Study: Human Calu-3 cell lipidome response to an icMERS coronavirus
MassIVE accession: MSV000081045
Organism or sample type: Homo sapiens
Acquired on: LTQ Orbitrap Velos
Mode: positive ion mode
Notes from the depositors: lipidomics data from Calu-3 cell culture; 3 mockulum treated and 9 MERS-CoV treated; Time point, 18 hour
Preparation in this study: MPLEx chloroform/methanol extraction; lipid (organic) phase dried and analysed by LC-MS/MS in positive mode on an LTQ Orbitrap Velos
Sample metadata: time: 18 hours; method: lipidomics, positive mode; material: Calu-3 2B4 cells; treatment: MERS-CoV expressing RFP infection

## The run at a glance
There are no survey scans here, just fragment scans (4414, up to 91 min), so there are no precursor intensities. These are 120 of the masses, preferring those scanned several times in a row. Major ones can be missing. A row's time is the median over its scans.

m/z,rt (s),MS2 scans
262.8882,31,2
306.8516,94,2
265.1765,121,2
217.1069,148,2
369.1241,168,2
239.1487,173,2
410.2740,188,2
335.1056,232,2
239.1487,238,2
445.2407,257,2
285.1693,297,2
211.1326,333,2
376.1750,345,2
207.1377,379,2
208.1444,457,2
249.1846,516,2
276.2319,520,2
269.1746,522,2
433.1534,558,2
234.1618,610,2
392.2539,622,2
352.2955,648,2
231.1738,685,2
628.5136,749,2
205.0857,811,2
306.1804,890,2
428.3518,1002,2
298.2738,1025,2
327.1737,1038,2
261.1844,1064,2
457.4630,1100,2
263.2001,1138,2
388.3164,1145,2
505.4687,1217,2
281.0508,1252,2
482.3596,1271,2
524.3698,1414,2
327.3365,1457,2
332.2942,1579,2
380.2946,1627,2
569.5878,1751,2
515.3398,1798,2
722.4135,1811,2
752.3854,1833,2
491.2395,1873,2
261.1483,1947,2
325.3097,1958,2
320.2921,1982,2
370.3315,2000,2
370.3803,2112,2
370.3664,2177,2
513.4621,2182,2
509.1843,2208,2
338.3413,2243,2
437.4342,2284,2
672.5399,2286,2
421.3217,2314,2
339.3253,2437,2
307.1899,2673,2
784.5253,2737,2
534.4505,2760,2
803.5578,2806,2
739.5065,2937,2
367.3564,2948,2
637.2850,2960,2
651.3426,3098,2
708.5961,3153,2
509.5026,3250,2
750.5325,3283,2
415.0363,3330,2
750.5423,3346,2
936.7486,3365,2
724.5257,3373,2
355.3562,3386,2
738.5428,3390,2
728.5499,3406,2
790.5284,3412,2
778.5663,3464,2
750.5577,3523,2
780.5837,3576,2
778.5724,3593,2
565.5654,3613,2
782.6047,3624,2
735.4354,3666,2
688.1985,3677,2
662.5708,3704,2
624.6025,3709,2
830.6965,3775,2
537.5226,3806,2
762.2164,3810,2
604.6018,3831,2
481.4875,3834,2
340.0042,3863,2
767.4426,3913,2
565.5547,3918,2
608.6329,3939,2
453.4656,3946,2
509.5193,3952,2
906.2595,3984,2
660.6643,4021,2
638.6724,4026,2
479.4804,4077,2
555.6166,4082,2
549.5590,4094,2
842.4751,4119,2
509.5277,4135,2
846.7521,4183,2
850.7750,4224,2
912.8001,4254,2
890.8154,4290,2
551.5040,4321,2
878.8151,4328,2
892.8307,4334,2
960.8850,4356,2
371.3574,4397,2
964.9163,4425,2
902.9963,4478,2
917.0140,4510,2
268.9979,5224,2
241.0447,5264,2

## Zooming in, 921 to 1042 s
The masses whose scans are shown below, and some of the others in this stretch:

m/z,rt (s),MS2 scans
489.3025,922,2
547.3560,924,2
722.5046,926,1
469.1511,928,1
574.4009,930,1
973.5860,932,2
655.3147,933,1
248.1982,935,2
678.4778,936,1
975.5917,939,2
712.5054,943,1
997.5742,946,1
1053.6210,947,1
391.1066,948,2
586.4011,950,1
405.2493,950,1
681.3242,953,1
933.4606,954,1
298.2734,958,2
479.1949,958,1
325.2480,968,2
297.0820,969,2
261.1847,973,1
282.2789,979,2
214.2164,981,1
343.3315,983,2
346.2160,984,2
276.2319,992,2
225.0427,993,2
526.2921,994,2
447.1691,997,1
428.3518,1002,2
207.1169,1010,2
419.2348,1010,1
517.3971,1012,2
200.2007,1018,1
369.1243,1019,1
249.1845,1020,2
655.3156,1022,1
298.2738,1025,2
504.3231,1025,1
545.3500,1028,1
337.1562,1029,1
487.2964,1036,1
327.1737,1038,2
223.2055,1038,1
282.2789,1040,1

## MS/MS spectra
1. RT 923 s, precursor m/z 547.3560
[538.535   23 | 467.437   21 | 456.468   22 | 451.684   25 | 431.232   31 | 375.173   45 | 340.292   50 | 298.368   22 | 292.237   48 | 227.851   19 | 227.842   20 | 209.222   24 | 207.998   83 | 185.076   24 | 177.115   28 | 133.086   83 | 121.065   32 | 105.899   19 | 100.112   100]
Low-mass fragments fit 133.086 C6H13O3+, 121.065 C8H9O+, 100.112 C6H14N+. Possible markers: 133.086 (polyethylene glycol unit).

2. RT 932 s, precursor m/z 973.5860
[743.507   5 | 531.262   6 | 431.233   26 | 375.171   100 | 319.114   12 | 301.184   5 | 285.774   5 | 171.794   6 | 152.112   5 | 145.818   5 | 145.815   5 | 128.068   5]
Tentative composition C58H87O8P2+.
Assigned peaks:
  375.171 = C21H28O4P+

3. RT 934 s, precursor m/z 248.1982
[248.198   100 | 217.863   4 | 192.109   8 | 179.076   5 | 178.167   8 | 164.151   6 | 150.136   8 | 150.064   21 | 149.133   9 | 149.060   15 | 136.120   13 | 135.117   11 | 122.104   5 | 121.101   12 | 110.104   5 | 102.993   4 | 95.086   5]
Composition C14H27NNaO+; not identified further. Another ion of the same compound would help confirm this.

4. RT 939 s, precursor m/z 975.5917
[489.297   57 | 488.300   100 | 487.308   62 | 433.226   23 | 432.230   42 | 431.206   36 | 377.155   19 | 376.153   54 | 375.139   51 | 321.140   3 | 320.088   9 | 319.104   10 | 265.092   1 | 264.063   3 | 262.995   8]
Tentative composition C58H87O8P2+. What was isolated is the M+2 isotope of that ion.

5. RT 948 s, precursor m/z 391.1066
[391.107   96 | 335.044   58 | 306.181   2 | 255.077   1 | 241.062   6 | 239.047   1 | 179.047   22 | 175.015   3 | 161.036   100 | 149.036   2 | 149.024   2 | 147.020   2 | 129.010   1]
Likely metal adduct ion.

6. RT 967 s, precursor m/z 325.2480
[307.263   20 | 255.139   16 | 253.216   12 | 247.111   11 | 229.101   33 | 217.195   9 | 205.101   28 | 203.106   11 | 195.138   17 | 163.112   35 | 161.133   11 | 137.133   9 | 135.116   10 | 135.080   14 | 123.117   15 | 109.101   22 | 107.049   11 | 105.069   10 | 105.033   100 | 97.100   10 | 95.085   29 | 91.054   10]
Tentative composition C18H33N2O3+. A better scan would help confirm this.
Assigned peaks:
  253.216 = C16H29O2+ (loss of C2H4N2O)
  217.195 = C16H25+
  195.138 = C12H19O2+
  163.112 = C11H15O+
  161.133 = C12H17+
  137.133 = C10H17+
  135.116 = C10H15+
  135.080 = C9H11O+
  123.117 = C9H15+
  109.101 = C8H13+
  107.049 = C7H7O+
  105.069 = C8H9+
  105.033 = C7H5O+
  97.100 = C7H13+
  95.085 = C7H11+
  91.054 = C7H7+

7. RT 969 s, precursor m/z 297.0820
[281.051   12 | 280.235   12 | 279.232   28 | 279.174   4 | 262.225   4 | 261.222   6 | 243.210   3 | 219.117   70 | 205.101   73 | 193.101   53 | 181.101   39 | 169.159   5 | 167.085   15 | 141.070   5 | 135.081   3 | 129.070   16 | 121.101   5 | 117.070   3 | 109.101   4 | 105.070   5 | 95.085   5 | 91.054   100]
Low-mass fragments fit 95.085 C7H11+, 91.054 C7H7+. Possible markers: 91.054 (benzyl or tropylium).

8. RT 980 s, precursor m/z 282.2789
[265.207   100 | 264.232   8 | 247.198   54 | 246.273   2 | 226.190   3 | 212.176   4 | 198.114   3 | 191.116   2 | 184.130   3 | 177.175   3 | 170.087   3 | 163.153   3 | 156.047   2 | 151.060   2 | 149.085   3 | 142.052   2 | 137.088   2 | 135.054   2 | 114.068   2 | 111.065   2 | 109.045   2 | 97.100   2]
Tentative composition C18H36NO+. Some main peaks are unassigned, so the spectrum may be mixed.

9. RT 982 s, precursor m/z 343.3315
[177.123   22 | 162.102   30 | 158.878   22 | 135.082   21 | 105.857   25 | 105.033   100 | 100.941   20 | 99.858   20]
Tentative composition C20H43N2O2+.

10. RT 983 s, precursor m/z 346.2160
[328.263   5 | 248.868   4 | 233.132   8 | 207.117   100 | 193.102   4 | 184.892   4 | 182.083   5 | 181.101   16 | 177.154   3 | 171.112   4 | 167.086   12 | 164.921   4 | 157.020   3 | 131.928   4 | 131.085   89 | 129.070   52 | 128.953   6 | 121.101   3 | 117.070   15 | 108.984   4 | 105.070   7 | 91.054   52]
Tentative composition C24H28NO+.
Assigned peaks:
  233.132 = C18H17+
  207.117 = C16H15+
  181.101 = C14H13+
  167.086 = C13H11+
  131.085 = C10H11+
  129.070 = C10H9+
  117.070 = C9H9+
  105.070 = C8H9+
  91.054 = C7H7+

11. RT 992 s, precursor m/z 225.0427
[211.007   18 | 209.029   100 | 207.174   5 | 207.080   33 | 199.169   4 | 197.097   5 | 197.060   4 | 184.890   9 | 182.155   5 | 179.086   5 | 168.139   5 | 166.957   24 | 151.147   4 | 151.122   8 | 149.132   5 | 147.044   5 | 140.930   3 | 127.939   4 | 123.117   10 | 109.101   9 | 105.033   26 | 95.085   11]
Unknown.

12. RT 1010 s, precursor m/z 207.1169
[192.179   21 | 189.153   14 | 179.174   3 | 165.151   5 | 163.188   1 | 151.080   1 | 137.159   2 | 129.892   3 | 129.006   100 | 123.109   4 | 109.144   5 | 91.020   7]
Composition C16H15+; not identified further. A better scan would help confirm this. Some main peaks are unassigned, so the spectrum may be mixed.

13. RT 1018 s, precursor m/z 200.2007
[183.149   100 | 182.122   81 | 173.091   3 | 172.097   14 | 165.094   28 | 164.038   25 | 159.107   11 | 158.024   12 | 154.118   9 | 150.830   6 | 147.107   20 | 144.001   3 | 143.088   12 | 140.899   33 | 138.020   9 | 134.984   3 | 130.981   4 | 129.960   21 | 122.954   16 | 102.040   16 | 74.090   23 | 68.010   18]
Tentative composition C12H26NO+. Some main peaks are unassigned, so the spectrum may be mixed.

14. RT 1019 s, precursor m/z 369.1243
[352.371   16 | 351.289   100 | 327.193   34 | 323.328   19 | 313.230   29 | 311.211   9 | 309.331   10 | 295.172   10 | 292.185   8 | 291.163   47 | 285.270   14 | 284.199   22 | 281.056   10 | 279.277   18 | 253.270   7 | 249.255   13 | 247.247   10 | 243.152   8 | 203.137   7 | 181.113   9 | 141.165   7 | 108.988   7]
Tentative composition C21H22O4P+. A better scan would help confirm this.

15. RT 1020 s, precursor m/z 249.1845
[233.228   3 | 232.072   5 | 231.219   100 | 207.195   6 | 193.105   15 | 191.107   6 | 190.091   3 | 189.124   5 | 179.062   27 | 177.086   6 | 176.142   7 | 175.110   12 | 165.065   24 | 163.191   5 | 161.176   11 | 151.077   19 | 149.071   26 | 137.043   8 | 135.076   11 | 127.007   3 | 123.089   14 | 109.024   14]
Tentative composition C16H25O2+. A better scan would help confirm this. Some main peaks are unassigned, so the spectrum may be mixed.

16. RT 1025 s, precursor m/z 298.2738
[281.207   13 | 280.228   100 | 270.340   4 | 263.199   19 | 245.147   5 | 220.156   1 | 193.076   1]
Composition C18H36NO2+; not identified further. Some main peaks are unassigned, so the spectrum may be mixed.

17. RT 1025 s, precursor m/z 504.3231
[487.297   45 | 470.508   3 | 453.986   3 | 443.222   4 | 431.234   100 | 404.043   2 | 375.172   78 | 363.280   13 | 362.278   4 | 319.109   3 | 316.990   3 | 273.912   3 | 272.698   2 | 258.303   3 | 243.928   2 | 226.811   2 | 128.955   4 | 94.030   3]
Tentative composition C29H47NO4P+.
Structure candidates for C29H43O4P [M+NH4]+, most likely first:
  CC(C)(C)c1cc2c(c(C(C)(C)C)c1)OP(=O)(O)Oc1c(cc(C(C)(C)C)cc1C(C)(C)C)C2 0.47
  not listed 0.53
Assigned peaks:
  487.297 = C29H44O4P+ (loss of NH3)
  431.234 = C25H36O4P+ (loss of C4H11N)
  375.172 = C21H28O4P+

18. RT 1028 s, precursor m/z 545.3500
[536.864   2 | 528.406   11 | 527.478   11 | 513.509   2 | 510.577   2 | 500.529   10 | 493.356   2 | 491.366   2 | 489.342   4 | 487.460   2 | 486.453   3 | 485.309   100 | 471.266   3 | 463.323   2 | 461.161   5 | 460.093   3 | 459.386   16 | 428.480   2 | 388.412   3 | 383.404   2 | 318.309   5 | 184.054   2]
Tentative composition C31H50N2O4P+. Another ion of the same compound would help confirm this.

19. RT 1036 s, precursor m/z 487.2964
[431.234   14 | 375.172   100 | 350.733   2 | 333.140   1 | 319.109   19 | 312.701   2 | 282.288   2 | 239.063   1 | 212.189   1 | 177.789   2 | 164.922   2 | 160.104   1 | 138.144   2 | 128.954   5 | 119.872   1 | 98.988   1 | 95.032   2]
Tentatively CC(C)(C)c1cc2c(c(C(C)(C)C)c1)OP(=O)(O)Oc1c(cc(C(C)(C)C)cc1C(C)(C)C)C2 (C29H43O4P, [M+H]+). Class: Organic phosphoric acids and derivatives.
Structure candidates for C29H43O4P [M+H]+, most likely first:
  CC(C)(C)c1cc2c(c(C(C)(C)C)c1)OP(=O)(O)Oc1c(cc(C(C)(C)C)cc1C(C)(C)C)C2 0.51
  CC(C)(C)c1ccc2c(C(C)(C)C)c1Cc1c(C(C)(C)C)ccc(c1C(C)(C)C)OP(=O)(O)O2 0.04
  COP1(=O)Oc2c(cc(C(C)(C)C)cc2C(C)(C)C)-c2cc(C(C)(C)C)cc(C(C)(C)C)c2O1 0.04
  CC(C)(C)c1cc2c(c(C(C)(C)C)c1)Cc1c(cc(C(C)(C)C)cc1C(C)(C)C)OP(=O)(O)O2 0.04
  not listed 0.37
Assigned peaks:
  431.234 = C25H36O4P+ (loss of C4H8)
  375.172 = C21H28O4P+
  319.109 = C17H20O4P+

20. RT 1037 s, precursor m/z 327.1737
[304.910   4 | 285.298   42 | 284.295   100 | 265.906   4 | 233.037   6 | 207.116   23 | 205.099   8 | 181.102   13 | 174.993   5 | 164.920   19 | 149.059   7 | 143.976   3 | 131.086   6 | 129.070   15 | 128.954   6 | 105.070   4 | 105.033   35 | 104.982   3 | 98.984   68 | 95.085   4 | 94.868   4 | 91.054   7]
Tentative composition C24H23O+.

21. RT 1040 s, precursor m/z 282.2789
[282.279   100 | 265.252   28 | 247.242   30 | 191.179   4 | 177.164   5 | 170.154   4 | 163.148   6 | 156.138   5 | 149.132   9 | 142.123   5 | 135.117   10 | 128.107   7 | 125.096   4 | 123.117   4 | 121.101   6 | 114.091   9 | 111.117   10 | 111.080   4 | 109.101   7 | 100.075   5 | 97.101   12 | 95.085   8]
A weak lead: FA 18:1 amide, C18H35NO, [M+H]+.
Assigned peaks:
  282.279 = precursor
  265.252 = C18H33O+ (loss of NH3)
  247.242 = C18H31+ (loss of H2O + NH3)
  170.154 = C10H20NO+
  156.138 = C9H18NO+
  149.132 = C11H17+
  142.123 = C8H16NO+
  135.117 = C10H15+
  128.107 = C7H14NO+
  125.096 = C8H13O+
  123.117 = C9H15+
  121.101 = C9H13+
  114.091 = C6H12NO+
  111.117 = C8H15+
  111.080 = C7H11O+
  109.101 = C8H13+
  100.075 = C5H10NO+
  97.101 = C7H13+
  95.085 = C7H11+

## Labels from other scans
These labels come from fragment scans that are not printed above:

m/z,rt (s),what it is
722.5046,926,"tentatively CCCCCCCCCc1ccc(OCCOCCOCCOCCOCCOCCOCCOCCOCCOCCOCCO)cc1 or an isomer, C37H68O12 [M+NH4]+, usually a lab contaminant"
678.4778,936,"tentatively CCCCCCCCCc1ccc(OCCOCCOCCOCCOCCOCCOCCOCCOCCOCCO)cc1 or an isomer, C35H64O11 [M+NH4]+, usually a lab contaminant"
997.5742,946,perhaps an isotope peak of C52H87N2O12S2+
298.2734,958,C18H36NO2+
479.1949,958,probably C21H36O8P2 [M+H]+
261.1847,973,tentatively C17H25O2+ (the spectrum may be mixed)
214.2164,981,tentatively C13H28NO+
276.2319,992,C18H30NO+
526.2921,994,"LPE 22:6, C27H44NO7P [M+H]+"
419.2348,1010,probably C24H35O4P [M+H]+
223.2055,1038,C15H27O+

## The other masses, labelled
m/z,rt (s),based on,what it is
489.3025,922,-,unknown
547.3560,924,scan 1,unknown
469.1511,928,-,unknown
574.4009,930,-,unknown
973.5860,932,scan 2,tentatively C58H87O8P2+
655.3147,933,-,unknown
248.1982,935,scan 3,probably C14H27NNaO+
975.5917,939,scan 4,perhaps an isotope peak of C58H87O8P2+
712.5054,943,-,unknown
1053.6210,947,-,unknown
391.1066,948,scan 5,probably a metal adduct ion
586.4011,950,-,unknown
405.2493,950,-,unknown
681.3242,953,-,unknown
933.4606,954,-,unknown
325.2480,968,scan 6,tentatively C18H33N2O3+
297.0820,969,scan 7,unknown
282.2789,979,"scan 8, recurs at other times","tentatively C18H36NO+ (the spectrum may be mixed) (perhaps background, or a peak's tail)"
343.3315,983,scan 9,tentatively C20H43N2O2+
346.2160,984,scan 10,tentatively C24H28NO+
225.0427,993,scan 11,unknown
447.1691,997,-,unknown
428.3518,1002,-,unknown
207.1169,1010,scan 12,probably C16H15+ (the spectrum may be mixed)
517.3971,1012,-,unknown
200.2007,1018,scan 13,tentatively C12H26NO+ (the spectrum may be mixed)
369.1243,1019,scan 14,tentatively C21H22O4P+
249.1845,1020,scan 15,tentatively C16H25O2+ (the spectrum may be mixed)
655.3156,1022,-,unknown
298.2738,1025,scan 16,probably C18H36NO2+ (the spectrum may be mixed)
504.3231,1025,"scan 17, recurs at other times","tentatively C29H47NO4P+ (perhaps background, or a peak's tail)"
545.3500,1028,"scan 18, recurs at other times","tentatively C31H50N2O4P+ (perhaps background, or a peak's tail)"
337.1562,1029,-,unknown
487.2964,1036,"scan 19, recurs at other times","tentatively CC(C)(C)c1cc2c(c(C(C)(C)C)c1)OP(=O)(O)Oc1c(cc(C(C)(C)C)cc1C(C)(C)C)C2, C29H43O4P [M+H]+, usually a lab contaminant (perhaps background, or a peak's tail)"
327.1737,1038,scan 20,tentatively C24H23O+
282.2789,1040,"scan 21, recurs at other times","tentatively FA 18:1 amide, C18H35NO [M+H]+, usually a lab contaminant (perhaps background, or a peak's tail)"